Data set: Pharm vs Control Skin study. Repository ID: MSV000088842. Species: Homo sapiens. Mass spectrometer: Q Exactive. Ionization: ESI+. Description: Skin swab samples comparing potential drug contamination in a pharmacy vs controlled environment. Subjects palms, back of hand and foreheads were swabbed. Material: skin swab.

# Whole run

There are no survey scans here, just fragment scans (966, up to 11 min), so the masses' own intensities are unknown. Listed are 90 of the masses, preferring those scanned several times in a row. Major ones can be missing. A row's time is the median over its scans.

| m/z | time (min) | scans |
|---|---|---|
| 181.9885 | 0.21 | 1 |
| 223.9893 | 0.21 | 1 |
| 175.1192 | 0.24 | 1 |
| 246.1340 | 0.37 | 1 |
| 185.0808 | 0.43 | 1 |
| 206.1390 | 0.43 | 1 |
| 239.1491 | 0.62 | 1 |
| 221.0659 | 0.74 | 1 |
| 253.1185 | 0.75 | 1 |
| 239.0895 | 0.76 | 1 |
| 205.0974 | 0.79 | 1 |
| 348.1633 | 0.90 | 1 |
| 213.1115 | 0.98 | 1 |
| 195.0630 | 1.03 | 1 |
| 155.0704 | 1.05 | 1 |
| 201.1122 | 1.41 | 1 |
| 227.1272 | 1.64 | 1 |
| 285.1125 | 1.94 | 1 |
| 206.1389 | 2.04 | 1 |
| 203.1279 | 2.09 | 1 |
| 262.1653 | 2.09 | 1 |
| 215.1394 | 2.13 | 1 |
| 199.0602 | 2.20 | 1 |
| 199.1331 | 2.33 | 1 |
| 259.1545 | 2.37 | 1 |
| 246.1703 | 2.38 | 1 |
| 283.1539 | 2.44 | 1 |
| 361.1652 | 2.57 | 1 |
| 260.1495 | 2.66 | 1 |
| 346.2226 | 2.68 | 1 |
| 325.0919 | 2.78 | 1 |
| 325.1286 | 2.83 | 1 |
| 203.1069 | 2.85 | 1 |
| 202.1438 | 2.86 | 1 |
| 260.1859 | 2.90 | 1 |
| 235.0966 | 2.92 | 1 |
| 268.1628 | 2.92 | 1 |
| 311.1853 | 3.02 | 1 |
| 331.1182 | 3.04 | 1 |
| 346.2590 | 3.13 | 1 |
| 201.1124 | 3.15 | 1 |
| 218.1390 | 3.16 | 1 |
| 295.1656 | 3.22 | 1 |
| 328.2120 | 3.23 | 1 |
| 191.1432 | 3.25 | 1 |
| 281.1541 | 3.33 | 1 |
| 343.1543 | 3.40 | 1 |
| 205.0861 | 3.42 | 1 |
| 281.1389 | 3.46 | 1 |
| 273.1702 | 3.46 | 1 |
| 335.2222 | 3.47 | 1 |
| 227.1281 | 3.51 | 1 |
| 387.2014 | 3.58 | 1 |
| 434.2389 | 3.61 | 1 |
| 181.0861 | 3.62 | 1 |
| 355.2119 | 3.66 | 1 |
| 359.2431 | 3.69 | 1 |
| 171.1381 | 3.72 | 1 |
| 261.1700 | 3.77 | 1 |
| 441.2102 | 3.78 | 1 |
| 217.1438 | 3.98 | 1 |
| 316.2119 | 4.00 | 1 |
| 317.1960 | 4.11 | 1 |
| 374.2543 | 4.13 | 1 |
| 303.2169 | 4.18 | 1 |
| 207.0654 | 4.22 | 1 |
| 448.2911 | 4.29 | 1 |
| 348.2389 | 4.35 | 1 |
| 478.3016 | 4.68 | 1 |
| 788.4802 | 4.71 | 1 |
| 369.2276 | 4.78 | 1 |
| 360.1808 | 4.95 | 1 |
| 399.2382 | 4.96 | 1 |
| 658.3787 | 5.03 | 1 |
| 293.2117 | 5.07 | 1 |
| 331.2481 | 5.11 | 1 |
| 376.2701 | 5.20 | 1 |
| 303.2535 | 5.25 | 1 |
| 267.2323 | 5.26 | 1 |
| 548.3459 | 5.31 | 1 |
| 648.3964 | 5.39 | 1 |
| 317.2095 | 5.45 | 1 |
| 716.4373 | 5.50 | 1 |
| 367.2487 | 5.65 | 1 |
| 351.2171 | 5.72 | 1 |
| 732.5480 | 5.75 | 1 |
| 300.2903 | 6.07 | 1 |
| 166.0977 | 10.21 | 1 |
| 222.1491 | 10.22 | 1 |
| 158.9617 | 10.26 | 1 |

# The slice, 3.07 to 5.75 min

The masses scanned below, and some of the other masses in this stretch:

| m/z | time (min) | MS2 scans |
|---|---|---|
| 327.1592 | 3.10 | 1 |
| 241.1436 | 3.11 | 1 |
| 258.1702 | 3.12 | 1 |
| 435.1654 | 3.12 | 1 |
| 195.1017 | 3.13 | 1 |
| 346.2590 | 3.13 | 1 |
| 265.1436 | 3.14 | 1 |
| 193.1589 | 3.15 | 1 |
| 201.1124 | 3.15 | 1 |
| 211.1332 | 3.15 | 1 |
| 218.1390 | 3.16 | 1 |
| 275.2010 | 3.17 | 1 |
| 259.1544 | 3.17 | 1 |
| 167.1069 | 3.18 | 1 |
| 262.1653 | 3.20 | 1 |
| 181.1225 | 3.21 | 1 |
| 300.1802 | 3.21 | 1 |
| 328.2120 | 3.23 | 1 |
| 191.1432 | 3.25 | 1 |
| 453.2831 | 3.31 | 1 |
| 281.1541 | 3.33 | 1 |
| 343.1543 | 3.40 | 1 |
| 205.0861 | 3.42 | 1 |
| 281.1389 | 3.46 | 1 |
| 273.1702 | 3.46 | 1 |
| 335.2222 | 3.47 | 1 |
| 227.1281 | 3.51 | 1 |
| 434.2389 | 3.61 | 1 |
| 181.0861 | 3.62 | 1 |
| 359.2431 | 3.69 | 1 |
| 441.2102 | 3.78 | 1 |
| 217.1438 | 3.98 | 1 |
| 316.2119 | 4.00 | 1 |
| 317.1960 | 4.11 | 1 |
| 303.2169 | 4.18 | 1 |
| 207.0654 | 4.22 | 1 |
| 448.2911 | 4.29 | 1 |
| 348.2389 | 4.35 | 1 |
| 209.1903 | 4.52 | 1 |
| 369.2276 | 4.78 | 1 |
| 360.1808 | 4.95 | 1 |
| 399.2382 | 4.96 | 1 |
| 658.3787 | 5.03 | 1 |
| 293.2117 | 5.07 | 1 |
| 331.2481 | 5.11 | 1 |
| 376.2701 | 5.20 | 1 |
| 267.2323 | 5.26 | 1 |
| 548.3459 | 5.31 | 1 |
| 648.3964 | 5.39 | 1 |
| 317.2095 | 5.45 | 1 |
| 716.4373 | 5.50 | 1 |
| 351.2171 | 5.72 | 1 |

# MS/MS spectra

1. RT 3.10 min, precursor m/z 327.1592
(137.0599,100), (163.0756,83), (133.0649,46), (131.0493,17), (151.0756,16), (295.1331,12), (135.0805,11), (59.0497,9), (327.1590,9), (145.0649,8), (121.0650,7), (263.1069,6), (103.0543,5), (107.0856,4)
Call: The ion is C20H23O4+.
Fragment ions:
- 59.0497 C3H7O+
- 103.0543 C8H7+
- 107.0856 C8H11+
- 121.0650 C8H9O+
- 131.0493 C9H7O+
- 133.0649 C9H9O+
- 135.0805 C9H11O+
- 137.0599 C8H9O2+
- 145.0649 C10H9O+
- 151.0756 C9H11O2+
- 163.0756 C10H11O2+
- 263.1069 C18H15O2+
- 295.1331 C19H19O3+
- 327.1590 C20H23O4+ (precursor)

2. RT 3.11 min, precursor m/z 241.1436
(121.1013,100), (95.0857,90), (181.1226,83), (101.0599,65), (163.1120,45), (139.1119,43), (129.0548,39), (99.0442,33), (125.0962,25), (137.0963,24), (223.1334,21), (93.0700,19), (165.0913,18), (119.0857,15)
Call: The ion is C13H21O4+.
Fragment ions:
- 93.0700 C7H9+
- 95.0857 C7H11+
- 99.0442 C5H7O2+
- 101.0599 C5H9O2+
- 119.0857 C9H11+
- 121.1013 C9H13+
- 125.0962 C8H13O+
- 129.0548 C6H9O3+
- 137.0963 C9H13O+
- 139.1119 C9H15O+
- 163.1120 C11H15O+
- 165.0913 C10H13O2+
- 181.1226 C11H17O2+
- 223.1334 C13H19O3+

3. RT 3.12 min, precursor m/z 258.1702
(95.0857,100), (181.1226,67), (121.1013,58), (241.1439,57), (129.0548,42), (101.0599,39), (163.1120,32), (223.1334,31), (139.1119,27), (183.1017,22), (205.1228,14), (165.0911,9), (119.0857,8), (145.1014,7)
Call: The ion is C13H24NO4+.
Fragment ions:
- 95.0857 C7H11+
- 101.0599 C5H9O2+
- 119.0857 C9H11+
- 121.1013 C9H13+
- 129.0548 C6H9O3+
- 139.1119 C9H15O+
- 145.1014 C11H13+
- 163.1120 C11H15O+
- 165.0911 C10H13O2+
- 181.1226 C11H17O2+
- 183.1017 C10H15O3+
- 205.1228 C13H17O2+
- 223.1334 C13H19O3+
- 241.1439 C13H21O4+

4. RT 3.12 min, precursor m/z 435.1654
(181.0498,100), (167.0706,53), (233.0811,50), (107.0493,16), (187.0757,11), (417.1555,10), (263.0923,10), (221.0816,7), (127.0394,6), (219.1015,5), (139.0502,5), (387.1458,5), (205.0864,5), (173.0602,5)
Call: Ion C22H27O9+, likely [M+H]+ of C22H26O9; structure open. Class: Furanoid lignans.
Fragment ions:
- 107.0493 C7H7O+
- 127.0394 C6H7O3+
- 167.0706 C9H11O3+
- 173.0602 C11H9O2+
- 181.0498 C9H9O4+
- 187.0757 C12H11O2+
- 205.0864 C12H13O3+
- 219.1015 C13H15O3+
- 221.0816 C12H13O4+
- 233.0811 C13H13O4+
- 263.0923 C14H15O5+
- 417.1555 C22H25O8+
Ranked candidates for C22H26O9 [M+H]+:
- Ciwujiatone, COc1cc(C(=O)C2COC(c3cc(OC)c(O)c(OC)c3)C2CO)cc(OC)c1O: 45%
- none of these: 55%

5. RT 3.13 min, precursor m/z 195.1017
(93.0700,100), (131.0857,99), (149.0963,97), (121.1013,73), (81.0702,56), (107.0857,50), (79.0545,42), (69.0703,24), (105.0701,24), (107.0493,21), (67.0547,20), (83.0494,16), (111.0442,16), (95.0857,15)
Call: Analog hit: Dihydroactinidiolide | CC1(C)CCCC2(C)OC(=O)C=C12 | [M+H]+ | delta +13.9793 | +O -H2. So [M+H]+ of C11H14O3. The link is tentative.
Fragment ions:
- 67.0547 C5H7+
- 69.0703 C5H9+
- 79.0545 C6H7+
- 81.0702 C6H9+
- 83.0494 C5H7O+
- 93.0700 C7H9+
- 95.0857 C7H11+
- 105.0701 C8H9+
- 107.0493 C7H7O+
- 107.0857 C8H11+
- 111.0442 C6H7O2+
- 121.1013 C9H13+
- 149.0963 C10H13O+

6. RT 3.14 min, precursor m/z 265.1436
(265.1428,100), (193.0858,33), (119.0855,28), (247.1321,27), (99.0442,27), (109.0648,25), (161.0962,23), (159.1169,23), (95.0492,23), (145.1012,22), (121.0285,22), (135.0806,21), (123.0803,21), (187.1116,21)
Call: The ion is C15H21O4+.
Fragment ions:
- 95.0492 C6H7O+
- 99.0442 C5H7O2+
- 109.0648 C7H9O+
- 119.0855 C9H11+
- 121.0285 C7H5O2+
- 135.0806 C9H11O+
- 145.1012 C11H13+
- 159.1169 C12H15+
- 161.0962 C11H13O+
- 187.1116 C13H15O+
- 193.0858 C11H13O3+
- 265.1428 C15H21O4+ (precursor)
Ranked candidates:
- artemisinin, CC1CCC2C(C)C(=O)OC3OC4(C)CCC1C32OO4 as [M+H-H2O]+: 12%
- 3-Deoxy-11,13-dihydroisosecotanapartholide, CC(=O)CCC1C(C)C(=O)OC1C1=C(C)CCC1=O as [M+H]+: 3%
- none of these: 85%

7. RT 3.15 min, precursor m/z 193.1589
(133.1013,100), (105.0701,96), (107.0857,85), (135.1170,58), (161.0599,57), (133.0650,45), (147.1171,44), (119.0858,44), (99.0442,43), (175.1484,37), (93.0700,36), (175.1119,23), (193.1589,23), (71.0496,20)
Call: The ion is C13H21O+.
Fragment ions:
- 71.0496 C4H7O+
- 93.0700 C7H9+
- 105.0701 C8H9+
- 107.0857 C8H11+
- 119.0858 C9H11+
- 133.1013 C10H13+
- 135.1170 C10H15+
- 147.1171 C11H15+
- 175.1484 C13H19+
- 193.1589 C13H21O+ (precursor)

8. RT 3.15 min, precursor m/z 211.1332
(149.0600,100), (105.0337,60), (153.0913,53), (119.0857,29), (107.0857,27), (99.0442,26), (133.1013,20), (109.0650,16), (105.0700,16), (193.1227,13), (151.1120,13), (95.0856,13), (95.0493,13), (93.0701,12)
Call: The ion is C12H19O3+.
Fragment ions:
- 93.0701 C7H9+
- 95.0493 C6H7O+
- 95.0856 C7H11+
- 99.0442 C5H7O2+
- 105.0337 C7H5O+
- 105.0700 C8H9+
- 107.0857 C8H11+
- 109.0650 C7H9O+
- 119.0857 C9H11+
- 133.1013 C10H13+
- 149.0600 C9H9O2+
- 151.1120 C10H15O+
- 153.0913 C9H13O2+
- 193.1227 C12H17O2+

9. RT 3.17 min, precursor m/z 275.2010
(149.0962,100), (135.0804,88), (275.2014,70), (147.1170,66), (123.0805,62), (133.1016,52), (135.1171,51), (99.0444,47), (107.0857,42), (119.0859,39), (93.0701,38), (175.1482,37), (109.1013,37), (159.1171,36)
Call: The ion is C18H27O2+.
Fragment ions:
- 93.0701 C7H9+
- 99.0444 C5H7O2+
- 107.0857 C8H11+
- 109.1013 C8H13+
- 119.0859 C9H11+
- 133.1016 C10H13+
- 135.0804 C9H11O+
- 135.1171 C10H15+
- 147.1170 C11H15+
- 149.0962 C10H13O+
- 159.1171 C12H15+
- 175.1482 C13H19+
- 275.2014 C18H27O2+ (precursor)

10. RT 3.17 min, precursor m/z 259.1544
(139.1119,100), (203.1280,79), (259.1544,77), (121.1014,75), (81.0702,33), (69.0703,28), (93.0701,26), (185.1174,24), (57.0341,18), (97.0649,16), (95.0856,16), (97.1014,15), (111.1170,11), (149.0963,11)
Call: Ion formula probably C13H23O5+.
Fragment ions:
- 57.0341 C3H5O+
- 69.0703 C5H9+
- 81.0702 C6H9+
- 93.0701 C7H9+
- 95.0856 C7H11+
- 97.0649 C6H9O+
- 97.1014 C7H13+
- 111.1170 C8H15+
- 121.1014 C9H13+
- 139.1119 C9H15O+
- 149.0963 C10H13O+
- 185.1174 C10H17O3+
- 203.1280 C10H19O4+
- 259.1544 C13H23O5+ (precursor)
Ranked candidates for C13H22O5 [M+H]+:
- 10-(oxiran-2-ylmethoxy)-10-oxodecanoic acid, O=C(O)CCCCCCCCC(=O)OCC1CO1: 25%
- none of these: 75%

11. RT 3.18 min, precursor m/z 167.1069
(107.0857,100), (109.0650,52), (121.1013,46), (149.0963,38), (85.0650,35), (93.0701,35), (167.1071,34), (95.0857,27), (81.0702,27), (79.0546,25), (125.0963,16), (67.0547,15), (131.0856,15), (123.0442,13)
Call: The ion is C10H15O2+.
Fragment ions:
- 67.0547 C5H7+
- 79.0546 C6H7+
- 81.0702 C6H9+
- 85.0650 C5H9O+
- 93.0701 C7H9+
- 95.0857 C7H11+
- 107.0857 C8H11+
- 109.0650 C7H9O+
- 121.1013 C9H13+
- 123.0442 C7H7O2+
- 125.0963 C8H13O+
- 131.0856 C10H11+
- 149.0963 C10H13O+
- 167.1071 C10H15O2+ (precursor)

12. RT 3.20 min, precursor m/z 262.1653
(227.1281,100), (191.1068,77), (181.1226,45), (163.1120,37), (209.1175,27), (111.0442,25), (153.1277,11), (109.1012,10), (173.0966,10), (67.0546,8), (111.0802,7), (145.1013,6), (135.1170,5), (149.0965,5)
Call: Ion C12H24NO5+, likely [M+NH4]+ of C12H20O5; structure open.
Fragment ions:
- 67.0546 C5H7+
- 109.1012 C8H13+
- 111.0442 C6H7O2+
- 111.0802 C7H11O+
- 135.1170 C10H15+
- 145.1013 C11H13+
- 149.0965 C10H13O+
- 153.1277 C10H17O+
- 163.1120 C11H15O+
- 173.0966 C12H13O+
- 181.1226 C11H17O2+
- 191.1068 C12H15O2+
- 209.1175 C12H17O3+
- 227.1281 C12H19O4+

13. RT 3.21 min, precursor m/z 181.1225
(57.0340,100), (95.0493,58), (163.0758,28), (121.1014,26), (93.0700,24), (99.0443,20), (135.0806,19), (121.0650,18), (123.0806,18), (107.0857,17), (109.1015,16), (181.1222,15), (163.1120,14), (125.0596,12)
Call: The ion is C11H17O2+. Possibly formed in the source.
Fragment ions:
- 57.0340 C3H5O+
- 93.0700 C7H9+
- 95.0493 C6H7O+
- 99.0443 C5H7O2+
- 107.0857 C8H11+
- 109.1015 C8H13+
- 121.0650 C8H9O+
- 121.1014 C9H13+
- 125.0596 C7H9O2+
- 135.0806 C9H11O+
- 163.1120 C11H15O+
- 181.1222 C11H17O2+ (precursor)

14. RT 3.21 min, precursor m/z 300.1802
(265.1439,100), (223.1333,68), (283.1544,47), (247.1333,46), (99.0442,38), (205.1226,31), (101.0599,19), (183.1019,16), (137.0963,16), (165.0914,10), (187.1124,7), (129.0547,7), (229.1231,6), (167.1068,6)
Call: Ion C15H26NO5+, likely [M+NH4]+ of C15H22O5; structure open.
Fragment ions:
- 99.0442 C5H7O2+
- 101.0599 C5H9O2+
- 129.0547 C6H9O3+
- 137.0963 C9H13O+
- 165.0914 C10H13O2+
- 167.1068 C10H15O2+
- 183.1019 C10H15O3+
- 187.1124 C13H15O+
- 205.1226 C13H17O2+
- 223.1333 C13H19O3+
- 229.1231 C15H17O2+
- 247.1333 C15H19O3+
- 265.1439 C15H21O4+
- 283.1544 C15H23O5+
Ranked candidates for C15H22O5 [M+NH4]+:
- 2,5,8,11,14-Pentadecanepentone, CC(=O)CCC(=O)CCC(=O)CCC(=O)CCC(C)=O: 13%
- none of these: 87%

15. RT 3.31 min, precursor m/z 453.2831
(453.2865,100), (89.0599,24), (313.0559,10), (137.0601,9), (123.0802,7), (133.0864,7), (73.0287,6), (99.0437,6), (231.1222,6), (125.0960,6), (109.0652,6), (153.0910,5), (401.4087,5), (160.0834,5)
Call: Fragments with one fitting formula: 137.0601 C8H9O2+, 133.0864 C6H13O3+, 125.0960 C8H13O+, 109.0652 C7H9O+, 89.0599 C4H9O2+, 73.0287 C3H5O2+. Formula: undetermined. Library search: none.

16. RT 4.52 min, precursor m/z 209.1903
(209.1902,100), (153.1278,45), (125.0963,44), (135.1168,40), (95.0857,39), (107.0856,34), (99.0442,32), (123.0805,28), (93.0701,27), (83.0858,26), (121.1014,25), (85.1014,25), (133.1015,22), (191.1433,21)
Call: The ion is C14H25O+.
Fragment ions:
- 83.0858 C6H11+
- 85.1014 C6H13+
- 93.0701 C7H9+
- 95.0857 C7H11+
- 107.0856 C8H11+
- 121.1014 C9H13+
- 125.0963 C8H13O+
- 135.1168 C10H15+
- 153.1278 C10H17O+
- 209.1902 C14H25O+ (precursor)

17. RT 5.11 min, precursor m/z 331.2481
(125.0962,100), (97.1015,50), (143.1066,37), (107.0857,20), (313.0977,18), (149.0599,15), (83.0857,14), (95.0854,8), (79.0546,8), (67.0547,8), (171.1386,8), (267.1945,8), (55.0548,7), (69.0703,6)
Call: Ion C18H35O5+, likely [M+H]+ of C18H34O5; structure open. Class: Fatty Acyls.
Fragment ions:
- 55.0548 C4H7+
- 67.0547 C5H7+
- 69.0703 C5H9+
- 79.0546 C6H7+
- 83.0857 C6H11+
- 95.0854 C7H11+
- 97.1015 C7H13+
- 107.0857 C8H11+
- 125.0962 C8H13O+
- 143.1066 C8H15O2+
- 149.0599 C9H9O2+
- 171.1386 C10H19O2+
Ranked candidates for C18H34O5 [M+H]+:
- CCOC(=O)CCCCCCCOC(=O)CCCCCCCO (in silico): 9%
- O=C(O)CCCCCCCCCOC(=O)CCCCCCCO (in silico): 3%
- none of these: 88%

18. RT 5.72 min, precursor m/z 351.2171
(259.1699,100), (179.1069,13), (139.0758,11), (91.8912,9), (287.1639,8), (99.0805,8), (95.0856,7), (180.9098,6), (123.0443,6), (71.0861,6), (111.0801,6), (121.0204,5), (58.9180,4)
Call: Ion C20H31O5+, likely [M+H]+ of C20H30O5; structure open.
Fragment ions:
- 71.0861 C5H11+
- 95.0856 C7H11+
- 99.0805 C6H11O+
- 111.0801 C7H11O+
- 123.0443 C7H7O2+
- 139.0758 C8H11O2+
- 179.1069 C11H15O2+
- 259.1699 C17H23O2+
- 287.1639 C18H23O3+

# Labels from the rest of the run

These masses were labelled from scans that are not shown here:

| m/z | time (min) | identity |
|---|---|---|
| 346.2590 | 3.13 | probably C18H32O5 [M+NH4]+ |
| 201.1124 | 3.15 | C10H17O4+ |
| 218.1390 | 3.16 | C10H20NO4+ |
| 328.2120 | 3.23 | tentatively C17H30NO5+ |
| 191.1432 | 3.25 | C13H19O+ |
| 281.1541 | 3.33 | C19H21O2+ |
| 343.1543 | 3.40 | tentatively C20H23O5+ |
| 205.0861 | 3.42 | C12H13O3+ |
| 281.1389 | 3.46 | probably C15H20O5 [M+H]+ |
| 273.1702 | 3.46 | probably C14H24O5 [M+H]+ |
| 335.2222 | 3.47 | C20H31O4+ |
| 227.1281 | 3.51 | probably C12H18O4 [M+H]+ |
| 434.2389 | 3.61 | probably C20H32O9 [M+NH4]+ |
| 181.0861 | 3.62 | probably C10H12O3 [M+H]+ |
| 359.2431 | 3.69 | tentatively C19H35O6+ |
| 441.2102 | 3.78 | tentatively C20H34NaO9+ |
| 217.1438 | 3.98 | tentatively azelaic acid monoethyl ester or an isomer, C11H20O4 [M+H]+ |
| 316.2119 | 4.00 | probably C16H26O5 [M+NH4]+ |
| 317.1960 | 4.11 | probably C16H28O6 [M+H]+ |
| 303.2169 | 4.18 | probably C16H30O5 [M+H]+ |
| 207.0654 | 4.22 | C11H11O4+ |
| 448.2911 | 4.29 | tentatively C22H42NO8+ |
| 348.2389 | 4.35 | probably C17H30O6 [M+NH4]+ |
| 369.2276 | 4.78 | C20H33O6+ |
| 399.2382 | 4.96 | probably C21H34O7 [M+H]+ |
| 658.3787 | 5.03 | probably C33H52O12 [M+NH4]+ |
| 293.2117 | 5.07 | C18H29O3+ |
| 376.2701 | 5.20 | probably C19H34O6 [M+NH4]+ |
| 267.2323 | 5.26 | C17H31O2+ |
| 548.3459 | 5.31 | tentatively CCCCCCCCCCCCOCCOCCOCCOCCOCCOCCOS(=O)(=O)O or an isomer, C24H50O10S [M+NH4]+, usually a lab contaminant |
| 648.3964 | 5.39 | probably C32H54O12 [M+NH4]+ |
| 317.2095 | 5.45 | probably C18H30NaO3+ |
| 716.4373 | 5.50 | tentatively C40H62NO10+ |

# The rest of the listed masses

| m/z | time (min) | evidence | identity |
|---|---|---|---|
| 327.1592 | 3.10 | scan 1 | C20H23O4+ |
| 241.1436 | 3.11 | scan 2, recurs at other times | C13H21O4+ (perhaps background, or a peak's tail) |
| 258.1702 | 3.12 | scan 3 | C13H24NO4+ |
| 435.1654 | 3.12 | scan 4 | probably C22H26O9 [M+H]+ |
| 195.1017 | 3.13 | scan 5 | probably C11H14O3 [M+H]+ |
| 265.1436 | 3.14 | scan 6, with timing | probably [M+H-H2O]+ of the molecule that gives 300.1802 (C15H22O5) |
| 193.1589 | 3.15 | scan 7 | C13H21O+ |
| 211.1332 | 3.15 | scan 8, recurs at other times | C12H19O3+ (perhaps background, or a peak's tail) |
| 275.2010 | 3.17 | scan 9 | C18H27O2+ |
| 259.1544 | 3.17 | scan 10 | tentatively C13H23O5+ |
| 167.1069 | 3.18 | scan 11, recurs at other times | C10H15O2+ (perhaps background, or a peak's tail) |
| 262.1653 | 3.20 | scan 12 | probably C12H20O5 [M+NH4]+ |
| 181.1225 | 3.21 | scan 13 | C11H17O2+ |
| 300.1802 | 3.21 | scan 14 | probably C15H22O5 [M+NH4]+ |
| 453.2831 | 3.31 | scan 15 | no label |
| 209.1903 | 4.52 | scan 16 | C14H25O+ |
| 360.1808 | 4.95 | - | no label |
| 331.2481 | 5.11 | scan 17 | probably C18H34O5 [M+H]+ |
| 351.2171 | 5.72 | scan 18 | probably C20H30O5 [M+H]+ |

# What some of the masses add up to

- At 3.21 min, 2 masses probably come from one molecule, C15H22O5: 300.1802 [M+NH4]+ and 265.1436 [M+H-H2O]+.